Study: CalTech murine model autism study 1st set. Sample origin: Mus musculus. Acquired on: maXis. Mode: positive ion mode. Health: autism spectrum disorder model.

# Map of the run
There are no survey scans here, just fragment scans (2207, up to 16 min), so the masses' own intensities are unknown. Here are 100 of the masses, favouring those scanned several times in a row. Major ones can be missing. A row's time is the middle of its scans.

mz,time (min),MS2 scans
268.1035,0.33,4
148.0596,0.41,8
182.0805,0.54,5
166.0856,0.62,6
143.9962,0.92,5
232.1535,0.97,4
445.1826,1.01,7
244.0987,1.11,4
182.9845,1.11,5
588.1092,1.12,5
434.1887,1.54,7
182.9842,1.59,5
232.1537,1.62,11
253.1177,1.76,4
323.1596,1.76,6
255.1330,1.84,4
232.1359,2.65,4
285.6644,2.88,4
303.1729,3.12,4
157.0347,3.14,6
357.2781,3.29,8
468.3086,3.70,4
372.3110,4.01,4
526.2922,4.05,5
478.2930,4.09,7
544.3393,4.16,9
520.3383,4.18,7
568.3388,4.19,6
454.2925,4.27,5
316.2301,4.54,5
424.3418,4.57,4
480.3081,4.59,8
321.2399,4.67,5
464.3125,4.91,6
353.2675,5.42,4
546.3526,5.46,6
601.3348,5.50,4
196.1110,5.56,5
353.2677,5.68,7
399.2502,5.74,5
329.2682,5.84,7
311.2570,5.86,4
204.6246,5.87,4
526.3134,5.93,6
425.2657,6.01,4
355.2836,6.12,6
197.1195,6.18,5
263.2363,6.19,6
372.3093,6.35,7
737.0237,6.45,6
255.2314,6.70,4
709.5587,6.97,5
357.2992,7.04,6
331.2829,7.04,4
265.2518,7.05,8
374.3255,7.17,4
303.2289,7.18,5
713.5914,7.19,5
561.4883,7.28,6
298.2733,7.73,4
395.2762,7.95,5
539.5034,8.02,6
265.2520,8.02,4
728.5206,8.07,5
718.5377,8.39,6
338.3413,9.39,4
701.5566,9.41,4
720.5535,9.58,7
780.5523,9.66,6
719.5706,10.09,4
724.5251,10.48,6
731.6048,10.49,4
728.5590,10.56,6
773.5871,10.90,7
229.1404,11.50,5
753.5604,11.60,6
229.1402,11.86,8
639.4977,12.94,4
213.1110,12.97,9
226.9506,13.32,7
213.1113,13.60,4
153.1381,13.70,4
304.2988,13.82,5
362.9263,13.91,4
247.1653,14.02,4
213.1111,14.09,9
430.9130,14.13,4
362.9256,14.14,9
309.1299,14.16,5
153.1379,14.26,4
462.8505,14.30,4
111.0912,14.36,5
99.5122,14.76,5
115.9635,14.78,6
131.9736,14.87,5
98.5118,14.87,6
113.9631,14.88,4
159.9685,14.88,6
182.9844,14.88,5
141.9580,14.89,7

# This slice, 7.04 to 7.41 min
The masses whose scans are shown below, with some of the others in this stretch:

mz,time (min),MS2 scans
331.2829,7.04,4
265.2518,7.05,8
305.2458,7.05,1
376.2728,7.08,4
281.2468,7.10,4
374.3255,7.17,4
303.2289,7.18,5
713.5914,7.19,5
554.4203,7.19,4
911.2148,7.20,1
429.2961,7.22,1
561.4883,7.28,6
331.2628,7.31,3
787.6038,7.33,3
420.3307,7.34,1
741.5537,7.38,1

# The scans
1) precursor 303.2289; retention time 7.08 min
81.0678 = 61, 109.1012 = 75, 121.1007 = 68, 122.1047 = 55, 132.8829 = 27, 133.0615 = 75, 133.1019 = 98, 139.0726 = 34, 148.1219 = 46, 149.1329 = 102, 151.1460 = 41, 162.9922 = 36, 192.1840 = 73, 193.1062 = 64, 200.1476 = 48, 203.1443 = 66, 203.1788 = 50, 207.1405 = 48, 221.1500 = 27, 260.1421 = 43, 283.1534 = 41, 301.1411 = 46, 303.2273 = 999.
Composition C18H32NaO2+; not identified further. Another ion of the same compound would help confirm this.
Peak assignments:
- 303.2273 C18H32NaO2+ precursor
- 221.1500 C12H22NaO2+ loss of C6H10
- 203.1788 C15H23+
- 149.1329 C11H17+
- 139.0726 C6H12NaO2+
- 133.0615 C7H10NaO+
- 121.1007 C9H13+
- 109.1012 C8H13+

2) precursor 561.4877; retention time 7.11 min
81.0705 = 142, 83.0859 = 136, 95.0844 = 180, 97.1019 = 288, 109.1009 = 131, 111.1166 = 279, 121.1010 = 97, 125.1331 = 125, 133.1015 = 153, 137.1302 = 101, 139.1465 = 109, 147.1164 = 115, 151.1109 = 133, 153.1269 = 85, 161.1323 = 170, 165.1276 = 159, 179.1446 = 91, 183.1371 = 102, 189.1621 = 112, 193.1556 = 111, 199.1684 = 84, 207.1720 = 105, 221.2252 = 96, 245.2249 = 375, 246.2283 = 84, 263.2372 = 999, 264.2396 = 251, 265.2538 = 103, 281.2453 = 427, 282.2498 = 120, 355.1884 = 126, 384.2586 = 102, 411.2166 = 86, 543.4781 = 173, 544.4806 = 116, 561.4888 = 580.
Composition C36H65O4+; not identified further. Likely class: Fatty Acyls.
Peak assignments:
- 561.4888 C36H65O4+ precursor
- 544.4806 C36H64O3+•
- 543.4781 C36H63O3+ loss of H2O
- 281.2453 C18H33O2+
- 263.2372 C18H31O+
- 245.2249 C18H29+
- 221.2252 C16H29+
- 207.1720 C14H23O+
- 199.1684 C12H23O2+
- 189.1621 C14H21+
- 183.1371 C11H19O2+
- 165.1276 C11H17O+
- 161.1323 C12H17+
- 153.1269 C10H17O+
- 151.1109 C10H15O+
- 147.1164 C11H15+
- 139.1465 C10H19+
- 133.1015 C10H13+
- 121.1010 C9H13+
- 111.1166 C8H15+
- 109.1009 C8H13+
- 97.1019 C7H13+
- 95.0844 C7H11+
- 83.0859 C6H11+
- 81.0705 C6H9+

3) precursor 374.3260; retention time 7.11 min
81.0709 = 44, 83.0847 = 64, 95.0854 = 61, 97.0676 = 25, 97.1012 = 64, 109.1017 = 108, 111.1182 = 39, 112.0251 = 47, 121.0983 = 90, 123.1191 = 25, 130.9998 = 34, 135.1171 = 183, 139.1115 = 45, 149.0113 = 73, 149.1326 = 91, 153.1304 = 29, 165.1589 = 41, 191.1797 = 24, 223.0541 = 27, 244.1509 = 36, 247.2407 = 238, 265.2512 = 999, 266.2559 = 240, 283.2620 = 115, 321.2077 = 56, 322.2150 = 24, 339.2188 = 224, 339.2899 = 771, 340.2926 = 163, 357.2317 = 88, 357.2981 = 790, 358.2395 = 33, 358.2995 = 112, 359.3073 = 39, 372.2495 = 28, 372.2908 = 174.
Lipid MG 18:1 (C21H40O4, [M+NH4]+); chains and positions are not fixed.
Peak assignments:
- 357.2981 C21H41O4+ loss of NH3
- 339.2899 C21H39O3+ loss of H2O + NH3
- 283.2620 C18H35O2+ loss of C3H9NO2
- 265.2512 C18H33O+
- 247.2407 C18H31+
- 149.1326 C11H17+
- 139.1115 C9H15O+
- 135.1171 C10H15+
- 109.1017 C8H13+
- 97.1012 C7H13+
- 95.0854 C7H11+
- 83.0847 C6H11+

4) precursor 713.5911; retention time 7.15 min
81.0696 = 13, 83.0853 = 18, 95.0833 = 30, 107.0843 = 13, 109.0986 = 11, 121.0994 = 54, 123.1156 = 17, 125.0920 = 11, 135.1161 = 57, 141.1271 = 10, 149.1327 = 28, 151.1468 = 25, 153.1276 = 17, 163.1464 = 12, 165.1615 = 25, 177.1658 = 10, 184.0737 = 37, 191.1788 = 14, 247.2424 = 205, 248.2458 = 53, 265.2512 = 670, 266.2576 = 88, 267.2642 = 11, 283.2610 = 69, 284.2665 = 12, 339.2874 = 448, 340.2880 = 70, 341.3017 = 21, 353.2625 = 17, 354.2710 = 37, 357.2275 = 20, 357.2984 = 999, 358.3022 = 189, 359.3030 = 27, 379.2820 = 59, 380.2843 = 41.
Comes out with scan 3, and the two masses fit one molecule, C21H40O4, as [M+NH4]+ there and [2M+H]+ here. The ion is then C42H81O8+.
Peak assignments:
- 379.2820 C23H39O4+
- 357.2984 C21H41O4+
- 339.2874 C21H39O3+
- 283.2610 C18H35O2+
- 265.2512 C18H33O+
- 247.2424 C18H31+
- 135.1161 C10H15+

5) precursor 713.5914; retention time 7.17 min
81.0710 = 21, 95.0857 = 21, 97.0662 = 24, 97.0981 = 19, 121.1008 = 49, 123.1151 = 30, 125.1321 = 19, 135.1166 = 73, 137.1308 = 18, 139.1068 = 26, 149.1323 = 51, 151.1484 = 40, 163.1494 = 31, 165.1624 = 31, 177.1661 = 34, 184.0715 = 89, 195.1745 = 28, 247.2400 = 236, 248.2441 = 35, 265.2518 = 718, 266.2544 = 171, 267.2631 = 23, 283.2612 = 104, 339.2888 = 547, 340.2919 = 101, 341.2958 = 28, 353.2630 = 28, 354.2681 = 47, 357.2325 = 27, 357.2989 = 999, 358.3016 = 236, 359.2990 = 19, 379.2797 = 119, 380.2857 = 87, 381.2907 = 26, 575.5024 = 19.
Elutes with scan 3, and the two masses fit one molecule, C21H40O4, as [M+NH4]+ there and [2M+H]+ here. That would make the ion C42H81O8+.
Peak assignments:
- 357.2989 C21H41O4+
- 339.2888 C21H39O3+
- 283.2612 C18H35O2+
- 265.2518 C18H33O+
- 247.2400 C18H31+
- 151.1484 C11H19+
- 149.1323 C11H17+
- 135.1166 C10H15+
- 121.1008 C9H13+

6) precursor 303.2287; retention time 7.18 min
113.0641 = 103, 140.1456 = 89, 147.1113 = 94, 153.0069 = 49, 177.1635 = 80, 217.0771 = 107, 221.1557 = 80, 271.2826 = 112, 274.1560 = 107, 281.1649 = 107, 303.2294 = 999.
Composition C18H32NaO2+; not identified further. Another ion of the same compound would help confirm this.

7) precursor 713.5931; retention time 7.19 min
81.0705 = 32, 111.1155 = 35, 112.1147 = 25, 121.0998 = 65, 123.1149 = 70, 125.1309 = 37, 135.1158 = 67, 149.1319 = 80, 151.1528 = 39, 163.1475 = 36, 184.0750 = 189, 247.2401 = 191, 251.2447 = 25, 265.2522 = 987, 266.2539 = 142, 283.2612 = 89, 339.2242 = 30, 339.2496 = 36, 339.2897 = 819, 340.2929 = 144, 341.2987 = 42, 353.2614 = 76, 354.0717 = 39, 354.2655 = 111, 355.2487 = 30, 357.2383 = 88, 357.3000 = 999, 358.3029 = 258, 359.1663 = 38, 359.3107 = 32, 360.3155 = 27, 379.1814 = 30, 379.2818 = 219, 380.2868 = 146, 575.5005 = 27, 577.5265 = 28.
Elutes with scan 3, and the two masses fit one molecule, C21H40O4, as [M+NH4]+ there and [2M+H]+ here. The ion is then C42H81O8+.
Peak assignments:
- 379.2818 C23H39O4+
- 357.3000 C21H41O4+
- 339.2897 C21H39O3+
- 283.2612 C18H35O2+
- 265.2522 C18H33O+
- 247.2401 C18H31+
- 149.1319 C11H17+
- 135.1158 C10H15+
- 121.0998 C9H13+

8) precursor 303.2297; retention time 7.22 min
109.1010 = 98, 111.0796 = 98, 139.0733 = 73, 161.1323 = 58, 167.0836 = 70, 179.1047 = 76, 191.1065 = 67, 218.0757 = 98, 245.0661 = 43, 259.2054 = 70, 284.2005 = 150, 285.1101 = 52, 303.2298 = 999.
Best ion formula, uncertain: C18H32NaO2+. Another ion of the same compound would help confirm this.

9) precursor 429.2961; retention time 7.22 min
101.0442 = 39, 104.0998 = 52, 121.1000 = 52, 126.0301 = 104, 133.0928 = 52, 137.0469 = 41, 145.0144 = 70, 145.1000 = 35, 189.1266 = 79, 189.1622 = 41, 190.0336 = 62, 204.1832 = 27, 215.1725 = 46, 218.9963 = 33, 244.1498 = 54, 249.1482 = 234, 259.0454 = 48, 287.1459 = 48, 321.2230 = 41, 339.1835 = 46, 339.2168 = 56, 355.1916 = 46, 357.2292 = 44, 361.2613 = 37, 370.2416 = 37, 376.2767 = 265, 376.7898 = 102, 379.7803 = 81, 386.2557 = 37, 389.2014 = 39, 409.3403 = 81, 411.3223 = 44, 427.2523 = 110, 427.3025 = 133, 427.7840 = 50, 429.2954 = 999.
Small ions: 145.1000 C11H13+, 121.1000 C9H13+. Formula: undetermined. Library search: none.

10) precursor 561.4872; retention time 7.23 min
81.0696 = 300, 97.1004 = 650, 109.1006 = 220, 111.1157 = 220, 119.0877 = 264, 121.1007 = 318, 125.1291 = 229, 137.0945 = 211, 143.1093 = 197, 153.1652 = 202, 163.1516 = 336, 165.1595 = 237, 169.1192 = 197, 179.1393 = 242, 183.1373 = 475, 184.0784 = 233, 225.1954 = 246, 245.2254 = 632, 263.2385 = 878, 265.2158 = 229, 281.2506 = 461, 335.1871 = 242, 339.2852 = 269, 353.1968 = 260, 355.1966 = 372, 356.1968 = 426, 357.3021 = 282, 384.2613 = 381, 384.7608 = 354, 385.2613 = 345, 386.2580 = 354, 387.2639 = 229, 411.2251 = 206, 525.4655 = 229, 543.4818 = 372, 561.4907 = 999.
Losses from the precursor: 2 H2O to 525.4655. Small ions: 121.1007 C9H13+, 111.1157 C8H15+, 109.1006 C8H13+, 97.1004 C7H13+, 81.0696 C6H9+. Formula: undetermined. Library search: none.

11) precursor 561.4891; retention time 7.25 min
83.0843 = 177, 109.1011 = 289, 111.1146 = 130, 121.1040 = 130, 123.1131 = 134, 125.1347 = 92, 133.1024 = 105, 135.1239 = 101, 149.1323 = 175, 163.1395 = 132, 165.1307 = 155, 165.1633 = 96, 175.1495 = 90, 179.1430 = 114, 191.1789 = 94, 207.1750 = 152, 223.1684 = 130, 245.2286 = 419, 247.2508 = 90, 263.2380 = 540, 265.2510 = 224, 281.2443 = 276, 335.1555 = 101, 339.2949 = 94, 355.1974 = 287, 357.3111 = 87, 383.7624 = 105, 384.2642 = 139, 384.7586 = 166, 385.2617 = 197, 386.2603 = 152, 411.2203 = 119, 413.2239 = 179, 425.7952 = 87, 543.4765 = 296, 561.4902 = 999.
Losses from the precursor: H2O to 543.4765. Small ions: 165.1633 C12H21+, 149.1323 C11H17+, 109.1011 C8H13+, 83.0843 C6H11+. Formula: undetermined. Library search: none.

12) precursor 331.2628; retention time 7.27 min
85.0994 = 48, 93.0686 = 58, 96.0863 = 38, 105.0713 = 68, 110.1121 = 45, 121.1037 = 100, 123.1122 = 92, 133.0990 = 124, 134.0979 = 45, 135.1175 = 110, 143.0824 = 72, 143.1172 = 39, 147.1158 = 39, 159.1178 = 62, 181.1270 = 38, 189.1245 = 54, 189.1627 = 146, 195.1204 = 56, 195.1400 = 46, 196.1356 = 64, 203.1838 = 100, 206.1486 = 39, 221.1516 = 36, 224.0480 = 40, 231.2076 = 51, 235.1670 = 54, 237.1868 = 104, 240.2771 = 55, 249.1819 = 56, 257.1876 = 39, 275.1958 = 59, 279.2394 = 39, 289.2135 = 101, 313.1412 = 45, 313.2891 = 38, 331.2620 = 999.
Best ion formula, uncertain: C22H35O2+. A better scan would help confirm this.

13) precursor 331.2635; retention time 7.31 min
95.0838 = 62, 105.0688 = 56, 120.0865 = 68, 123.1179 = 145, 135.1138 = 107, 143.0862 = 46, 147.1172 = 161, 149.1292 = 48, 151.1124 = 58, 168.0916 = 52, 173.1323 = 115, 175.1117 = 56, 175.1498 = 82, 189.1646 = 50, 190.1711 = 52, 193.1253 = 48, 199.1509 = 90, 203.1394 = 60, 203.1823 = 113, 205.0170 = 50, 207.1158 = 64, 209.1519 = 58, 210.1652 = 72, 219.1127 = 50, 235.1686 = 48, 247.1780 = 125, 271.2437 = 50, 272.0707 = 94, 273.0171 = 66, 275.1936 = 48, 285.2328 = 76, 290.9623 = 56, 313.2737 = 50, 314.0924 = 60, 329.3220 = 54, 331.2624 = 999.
Best ion formula, uncertain: C22H35O2+.

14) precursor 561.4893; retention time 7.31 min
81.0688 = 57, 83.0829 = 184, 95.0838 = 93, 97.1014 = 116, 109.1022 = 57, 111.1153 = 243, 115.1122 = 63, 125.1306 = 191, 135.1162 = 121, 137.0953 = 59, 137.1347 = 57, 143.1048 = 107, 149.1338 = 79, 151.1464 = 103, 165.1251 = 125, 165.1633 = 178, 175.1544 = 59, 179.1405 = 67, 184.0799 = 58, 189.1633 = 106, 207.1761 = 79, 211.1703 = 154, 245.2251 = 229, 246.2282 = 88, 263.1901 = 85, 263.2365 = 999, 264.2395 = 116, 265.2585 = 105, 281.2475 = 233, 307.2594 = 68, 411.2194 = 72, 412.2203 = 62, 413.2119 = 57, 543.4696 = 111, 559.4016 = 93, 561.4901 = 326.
Composition C36H65O4+; not identified further. A better scan would help confirm this.
Peak assignments:
- 561.4901 C36H65O4+ precursor
- 281.2475 C18H33O2+
- 263.2365 C18H31O+
- 245.2251 C18H29+
- 189.1633 C14H21+
- 165.1633 C12H21+
- 151.1464 C11H19+
- 137.0953 C9H13O+
- 135.1162 C10H15+
- 115.1122 C7H15O+
- 111.1153 C8H15+
- 97.1014 C7H13+
- 81.0688 C6H9+

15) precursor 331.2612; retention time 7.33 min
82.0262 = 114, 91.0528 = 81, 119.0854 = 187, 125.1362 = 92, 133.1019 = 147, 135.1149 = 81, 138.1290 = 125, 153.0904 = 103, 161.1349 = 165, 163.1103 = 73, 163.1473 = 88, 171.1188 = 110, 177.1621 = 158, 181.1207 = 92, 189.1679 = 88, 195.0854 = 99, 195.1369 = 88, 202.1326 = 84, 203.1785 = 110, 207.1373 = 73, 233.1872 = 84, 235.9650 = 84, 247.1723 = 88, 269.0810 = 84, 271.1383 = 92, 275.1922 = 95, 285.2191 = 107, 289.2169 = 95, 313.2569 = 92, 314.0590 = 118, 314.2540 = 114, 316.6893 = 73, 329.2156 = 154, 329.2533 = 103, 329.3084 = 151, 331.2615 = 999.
Best ion formula, uncertain: C22H35O2+.

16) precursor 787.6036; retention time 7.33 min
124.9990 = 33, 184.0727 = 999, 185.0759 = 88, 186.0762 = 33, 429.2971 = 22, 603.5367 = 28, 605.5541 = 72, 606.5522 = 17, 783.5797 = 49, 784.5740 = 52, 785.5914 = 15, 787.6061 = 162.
Composition C44H85NO8P+; not identified further. Likely class: Glycerophospholipids. The selected precursor is its M+1 isotope peak.

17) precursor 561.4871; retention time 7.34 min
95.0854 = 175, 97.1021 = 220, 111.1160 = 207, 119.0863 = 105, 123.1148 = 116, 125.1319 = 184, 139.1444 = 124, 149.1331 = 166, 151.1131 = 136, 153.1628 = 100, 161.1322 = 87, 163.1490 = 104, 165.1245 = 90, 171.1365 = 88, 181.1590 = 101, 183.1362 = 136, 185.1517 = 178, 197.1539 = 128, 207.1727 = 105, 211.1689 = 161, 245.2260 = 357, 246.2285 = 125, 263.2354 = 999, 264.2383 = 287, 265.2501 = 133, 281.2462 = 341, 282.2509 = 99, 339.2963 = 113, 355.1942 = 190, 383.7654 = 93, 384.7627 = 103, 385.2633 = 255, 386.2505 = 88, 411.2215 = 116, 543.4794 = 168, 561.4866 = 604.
Composition C36H65O4+; not identified further. Likely class: Fatty Acyls.
Peak assignments:
- 561.4866 C36H65O4+ precursor
- 281.2462 C18H33O2+
- 265.2501 C18H33O+
- 263.2354 C18H31O+
- 245.2260 C18H29+
- 211.1689 C13H23O2+
- 207.1727 C14H23O+
- 197.1539 C12H21O2+
- 185.1517 C11H21O2+
- 183.1362 C11H19O2+
- 181.1590 C12H21O+
- 171.1365 C10H19O2+
- 161.1322 C12H17+
- 153.1628 C11H21+
- 125.1319 C9H17+
- 111.1160 C8H15+
- 95.0854 C7H11+

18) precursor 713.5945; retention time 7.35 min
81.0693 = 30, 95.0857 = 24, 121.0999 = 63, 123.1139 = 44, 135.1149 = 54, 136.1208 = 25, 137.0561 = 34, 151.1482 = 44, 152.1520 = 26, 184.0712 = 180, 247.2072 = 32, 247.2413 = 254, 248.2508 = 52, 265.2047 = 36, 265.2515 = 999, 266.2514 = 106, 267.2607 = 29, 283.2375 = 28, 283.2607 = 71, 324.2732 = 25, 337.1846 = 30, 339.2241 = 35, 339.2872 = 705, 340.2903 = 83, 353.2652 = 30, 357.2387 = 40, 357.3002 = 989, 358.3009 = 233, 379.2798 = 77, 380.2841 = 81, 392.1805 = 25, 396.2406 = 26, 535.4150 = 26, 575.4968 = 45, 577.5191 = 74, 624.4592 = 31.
This mass peaks at the same time as that of scan 3, and the two masses fit one molecule, C21H40O4, as [M+NH4]+ there and [2M+H]+ here. The ion is then C42H81O8+.
Peak assignments:
- 577.5191 C37H69O4+
- 357.3002 C21H41O4+
- 357.2387 C23H33O3+
- 339.2872 C21H39O3+
- 283.2607 C18H35O2+
- 265.2515 C18H33O+
- 247.2413 C18H31+
- 151.1482 C11H19+
- 121.0999 C9H13+

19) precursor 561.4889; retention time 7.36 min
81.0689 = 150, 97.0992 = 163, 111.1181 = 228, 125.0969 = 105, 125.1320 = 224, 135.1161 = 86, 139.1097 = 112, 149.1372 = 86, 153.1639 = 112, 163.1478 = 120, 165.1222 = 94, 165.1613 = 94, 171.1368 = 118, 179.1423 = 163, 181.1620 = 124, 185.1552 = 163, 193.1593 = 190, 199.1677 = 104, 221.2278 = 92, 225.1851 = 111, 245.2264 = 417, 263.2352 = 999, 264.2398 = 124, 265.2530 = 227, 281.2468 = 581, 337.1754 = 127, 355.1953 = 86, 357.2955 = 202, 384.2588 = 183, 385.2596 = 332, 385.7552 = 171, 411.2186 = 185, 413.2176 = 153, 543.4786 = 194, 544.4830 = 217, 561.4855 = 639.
Composition C36H65O4+; not identified further.
Peak assignments:
- 561.4855 C36H65O4+ precursor
- 544.4830 C36H64O3+•
- 543.4786 C36H63O3+ loss of H2O
- 281.2468 C18H33O2+
- 265.2530 C18H33O+
- 263.2352 C18H31O+
- 245.2264 C18H29+
- 225.1851 C14H25O2+
- 199.1677 C12H23O2+
- 179.1423 C12H19O+
- 171.1368 C10H19O2+
- 163.1478 C12H19+
- 153.1639 C11H21+
- 135.1161 C10H15+
- 125.1320 C9H17+
- 81.0689 C6H9+

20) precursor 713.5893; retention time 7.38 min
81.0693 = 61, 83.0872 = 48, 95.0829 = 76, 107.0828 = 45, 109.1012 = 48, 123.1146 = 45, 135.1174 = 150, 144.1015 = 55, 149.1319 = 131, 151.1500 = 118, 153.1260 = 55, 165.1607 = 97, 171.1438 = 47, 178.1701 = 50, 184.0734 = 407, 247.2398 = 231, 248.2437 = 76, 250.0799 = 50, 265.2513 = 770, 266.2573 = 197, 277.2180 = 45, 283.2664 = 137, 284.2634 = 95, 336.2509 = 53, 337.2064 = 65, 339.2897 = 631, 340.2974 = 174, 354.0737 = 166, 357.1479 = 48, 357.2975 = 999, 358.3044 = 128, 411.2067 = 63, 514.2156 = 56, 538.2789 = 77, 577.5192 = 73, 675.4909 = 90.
This mass peaks at the same time as that of scan 3, and together they fit one molecule, C21H40O4, as [M+NH4]+ there and [2M+H]+ here. From this scan alone: The ion at 357.2975 would be the monomer if this is a proton-bound dimer. Small ions: 149.1319 C11H17+, 135.1174 C10H15+, 81.0693 C6H9+. Formula: undetermined. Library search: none.

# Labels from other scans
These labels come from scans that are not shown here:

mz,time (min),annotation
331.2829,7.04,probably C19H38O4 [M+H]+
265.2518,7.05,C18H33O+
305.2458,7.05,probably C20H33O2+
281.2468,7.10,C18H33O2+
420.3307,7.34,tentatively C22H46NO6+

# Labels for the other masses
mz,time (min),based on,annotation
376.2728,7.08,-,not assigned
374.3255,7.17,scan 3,"MG 18:1, C21H40O4 [M+NH4]+"
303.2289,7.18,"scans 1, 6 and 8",probably C18H32NaO2+
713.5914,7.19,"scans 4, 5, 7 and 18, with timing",probably [2M+H]+ of the molecule that gives 374.3255 (MG 18:1)
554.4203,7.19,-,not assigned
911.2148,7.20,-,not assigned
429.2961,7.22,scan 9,not assigned
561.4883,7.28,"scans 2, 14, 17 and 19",C36H65O4+
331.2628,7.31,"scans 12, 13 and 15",tentatively C22H35O2+
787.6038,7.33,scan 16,perhaps an isotope peak of C44H85NO8P+
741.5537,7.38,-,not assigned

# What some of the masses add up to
- At 7.17 min, 2 masses probably come from one molecule, MG 18:1 (C21H40O4): 374.3255 [M+NH4]+ and 713.5914 [2M+H]+.